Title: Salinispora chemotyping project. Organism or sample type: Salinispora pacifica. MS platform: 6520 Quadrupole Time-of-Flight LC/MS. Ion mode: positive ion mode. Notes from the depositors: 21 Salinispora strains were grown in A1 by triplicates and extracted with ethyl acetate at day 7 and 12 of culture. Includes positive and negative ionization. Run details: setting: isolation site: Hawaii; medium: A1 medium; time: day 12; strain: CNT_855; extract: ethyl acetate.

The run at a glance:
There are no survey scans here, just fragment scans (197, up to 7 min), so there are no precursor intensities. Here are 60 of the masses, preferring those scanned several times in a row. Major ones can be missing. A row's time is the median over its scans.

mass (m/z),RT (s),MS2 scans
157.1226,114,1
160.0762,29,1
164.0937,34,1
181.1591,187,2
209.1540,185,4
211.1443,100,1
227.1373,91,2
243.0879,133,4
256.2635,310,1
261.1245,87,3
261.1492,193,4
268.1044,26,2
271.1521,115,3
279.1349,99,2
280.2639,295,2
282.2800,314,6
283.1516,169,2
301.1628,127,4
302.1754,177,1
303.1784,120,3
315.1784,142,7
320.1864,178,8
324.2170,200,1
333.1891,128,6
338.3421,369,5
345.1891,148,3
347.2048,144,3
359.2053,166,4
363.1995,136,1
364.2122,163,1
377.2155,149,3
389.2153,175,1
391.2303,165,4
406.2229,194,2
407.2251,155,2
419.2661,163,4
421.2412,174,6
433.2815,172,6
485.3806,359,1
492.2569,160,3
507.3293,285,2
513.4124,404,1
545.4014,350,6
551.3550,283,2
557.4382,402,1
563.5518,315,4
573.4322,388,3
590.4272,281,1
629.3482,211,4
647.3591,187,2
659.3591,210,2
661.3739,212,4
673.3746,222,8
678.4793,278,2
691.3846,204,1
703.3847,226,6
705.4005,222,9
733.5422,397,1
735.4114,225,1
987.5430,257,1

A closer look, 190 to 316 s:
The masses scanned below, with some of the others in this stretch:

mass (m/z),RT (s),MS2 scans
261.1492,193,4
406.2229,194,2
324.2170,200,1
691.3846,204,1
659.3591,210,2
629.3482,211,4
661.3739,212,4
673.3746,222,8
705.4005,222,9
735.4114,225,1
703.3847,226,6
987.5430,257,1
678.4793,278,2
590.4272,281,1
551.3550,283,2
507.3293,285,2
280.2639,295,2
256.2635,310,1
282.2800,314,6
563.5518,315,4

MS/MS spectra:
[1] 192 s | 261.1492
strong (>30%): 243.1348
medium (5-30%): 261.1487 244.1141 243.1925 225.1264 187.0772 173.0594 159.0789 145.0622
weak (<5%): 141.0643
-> Ion formula probably C16H21O3+. A better scan would help confirm this.

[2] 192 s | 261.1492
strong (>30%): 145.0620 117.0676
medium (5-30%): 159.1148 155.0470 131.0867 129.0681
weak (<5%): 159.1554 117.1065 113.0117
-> Ion formula probably C16H21O3+. Some main peaks are unassigned, so the spectrum may be mixed.

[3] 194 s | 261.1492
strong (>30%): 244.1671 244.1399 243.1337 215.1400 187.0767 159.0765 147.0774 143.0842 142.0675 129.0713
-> Ion formula probably C16H21O3+. Some main peaks are unassigned, so the spectrum may be mixed.

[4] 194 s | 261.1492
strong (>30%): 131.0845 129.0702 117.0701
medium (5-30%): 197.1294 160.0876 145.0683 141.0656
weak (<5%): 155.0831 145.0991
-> C16H21O3+; most likely C16H20O3 as [M+H]+. No structure assigned.
Peak assignments:
160.0876: C11H12O+•
131.0845: C10H11+
129.0702: C10H9+
117.0701: C9H9+
Chance of each structure for C16H20O3 [M+H]+:
0.17 C=CC(c1ccccc1)C1CC(O)C(OC)CC1=O
0.07 Lahorenoic acid A, CC(=O)C=Cc1ccccc1CCCCCC(=O)O
0.76 none of these

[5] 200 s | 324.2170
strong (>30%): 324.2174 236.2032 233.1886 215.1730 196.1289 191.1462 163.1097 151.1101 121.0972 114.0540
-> C18H30NO4+; most likely C18H29NO4 as [M+H]+. No structure assigned. Some main peaks are unassigned, so the spectrum may be mixed.

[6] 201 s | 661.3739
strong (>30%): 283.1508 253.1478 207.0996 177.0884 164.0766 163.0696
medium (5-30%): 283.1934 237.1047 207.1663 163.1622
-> Ion formula probably C40H53O8+. A better scan would help confirm this. Some main peaks are unassigned, so the spectrum may be mixed.

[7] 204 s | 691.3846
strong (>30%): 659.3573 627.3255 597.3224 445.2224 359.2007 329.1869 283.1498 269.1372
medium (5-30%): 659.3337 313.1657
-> Ion formula probably C42H51N4O5+. A better scan would help confirm this.
Peak assignments:
659.3573: C41H47N4O4+ loss of CH4O
659.3337: C41H45N3O5+•
597.3224: C39H41N4O2+
445.2224: C26H29N4O3+
359.2007: C25H27O2+
313.1657: C17H21N4O2+
Chance of each structure for C42H50N4O5 [M+H]+:
0.04 CCC12CC3CC4(CN5CCC67C(=C(C(=O)OC)CC8(CCOC48)C56)Nc4ccccc47)CN4c5ccccc5C5(CCN(CC(O)C1O)C25)C34
0.03 CCc1c(CC)c2cc3nc(cc4[nH]c(cc5nc(cc1[nH]2)C(=O)C5(CC)CC)c(CC)c4CC)C1=CCC(C(=O)OC)=C(C(=O)OC)C13CC
0.03 CCc1c(CC)c2cc3nc(cc4[nH]c(cc5nc(cc1[nH]2)C(=O)C5(CC)CC)c(CC)c4CC)C1(CC)C3=CCC(C(=O)OC)=C1C(=O)OC
0.90 none of these

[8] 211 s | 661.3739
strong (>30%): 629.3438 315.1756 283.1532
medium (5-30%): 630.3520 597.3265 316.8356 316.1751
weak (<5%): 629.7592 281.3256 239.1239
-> Ion formula probably C40H53O8+. A better scan would help confirm this.
Peak assignments:
630.3520: C39H50O7+•
629.3438: C39H49O7+ loss of CH4O
315.1756: C23H23O+
283.1532: C15H23O5+

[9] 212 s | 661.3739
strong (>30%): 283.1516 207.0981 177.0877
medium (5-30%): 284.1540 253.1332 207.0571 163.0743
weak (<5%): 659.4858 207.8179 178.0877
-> Ion formula probably C40H53O8+. A better scan would help confirm this. Some main peaks are unassigned, so the spectrum may be mixed.

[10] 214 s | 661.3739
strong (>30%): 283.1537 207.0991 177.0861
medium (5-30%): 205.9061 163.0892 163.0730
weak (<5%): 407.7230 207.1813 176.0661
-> Ion formula probably C40H53O8+. A better scan would help confirm this. Some main peaks are unassigned, so the spectrum may be mixed.

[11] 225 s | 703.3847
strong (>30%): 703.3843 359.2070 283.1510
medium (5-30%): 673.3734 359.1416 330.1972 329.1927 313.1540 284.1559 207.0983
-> Precursor loses CH2O to 673.3734. Formula candidates: C40H56NaO9+ 0.09. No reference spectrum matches.

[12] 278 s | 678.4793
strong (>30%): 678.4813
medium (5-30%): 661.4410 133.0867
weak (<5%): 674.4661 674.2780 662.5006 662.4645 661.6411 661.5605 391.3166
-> Ion formula probably C35H68NO11+. A better scan would help confirm this.

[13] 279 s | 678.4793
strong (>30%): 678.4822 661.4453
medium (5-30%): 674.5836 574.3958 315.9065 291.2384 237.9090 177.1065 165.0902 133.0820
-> Ion formula probably C35H68NO11+. A better scan would help confirm this.

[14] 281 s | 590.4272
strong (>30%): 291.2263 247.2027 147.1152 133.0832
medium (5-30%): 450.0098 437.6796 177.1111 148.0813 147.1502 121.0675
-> Ion formula probably C31H60NO9+. A better scan would help confirm this. Some main peaks are unassigned, so the spectrum may be mixed.

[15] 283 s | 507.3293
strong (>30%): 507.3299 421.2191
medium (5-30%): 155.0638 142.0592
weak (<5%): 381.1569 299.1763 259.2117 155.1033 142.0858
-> Tentatively CCCCCCCC(=O)OC1CCC2(C)OC2C(O)C2=C(C)C(=O)OC2(OC)CC(C)=CCCC1C (C29H46O7, [M+H]+).

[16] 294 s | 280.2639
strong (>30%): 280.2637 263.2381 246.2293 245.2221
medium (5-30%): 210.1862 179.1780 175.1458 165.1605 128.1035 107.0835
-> Tentatively the lipid FA 18:2 amide (C18H33NO, [M+H]+).

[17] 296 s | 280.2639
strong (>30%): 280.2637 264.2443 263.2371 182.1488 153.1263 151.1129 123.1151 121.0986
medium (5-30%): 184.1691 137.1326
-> Tentatively the lipid FA 18:2 amide (C18H33NO, [M+H]+).

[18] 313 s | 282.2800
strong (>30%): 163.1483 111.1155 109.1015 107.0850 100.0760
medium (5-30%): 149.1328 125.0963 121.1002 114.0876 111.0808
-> Composition C18H36NO+; not identified further.
Peak assignments:
149.1328: C11H17+
125.0963: C8H13O+
121.1002: C9H13+
111.1155: C8H15+
111.0808: C7H11O+
109.1015: C8H13+
107.0850: C8H11+
100.0760: C5H10NO+

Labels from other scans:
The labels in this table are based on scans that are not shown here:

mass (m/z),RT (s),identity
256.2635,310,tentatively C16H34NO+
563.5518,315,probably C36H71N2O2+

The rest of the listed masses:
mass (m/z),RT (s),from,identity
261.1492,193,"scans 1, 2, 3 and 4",probably C16H20O3 [M+H]+
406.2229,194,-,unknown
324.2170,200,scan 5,probably C18H29NO4 [M+H]+ (the spectrum may be mixed)
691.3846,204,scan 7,tentatively C42H51N4O5+
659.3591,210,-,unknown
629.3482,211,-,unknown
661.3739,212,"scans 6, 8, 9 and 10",tentatively C40H53O8+ (the spectrum may be mixed)
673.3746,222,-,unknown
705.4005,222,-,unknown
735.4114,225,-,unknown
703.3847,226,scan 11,unknown
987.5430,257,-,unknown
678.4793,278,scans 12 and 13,tentatively C35H68NO11+
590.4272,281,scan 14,tentatively C31H60NO9+ (the spectrum may be mixed)
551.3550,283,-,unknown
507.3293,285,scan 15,"tentatively CCCCCCCC(=O)OC1CCC2(C)OC2C(O)C2=C(C)C(=O)OC2(OC)CC(C)=CCCC1C, C29H46O7 [M+H]+"
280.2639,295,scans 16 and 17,"tentatively FA 18:2 amide, C18H33NO [M+H]+"
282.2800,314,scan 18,C18H36NO+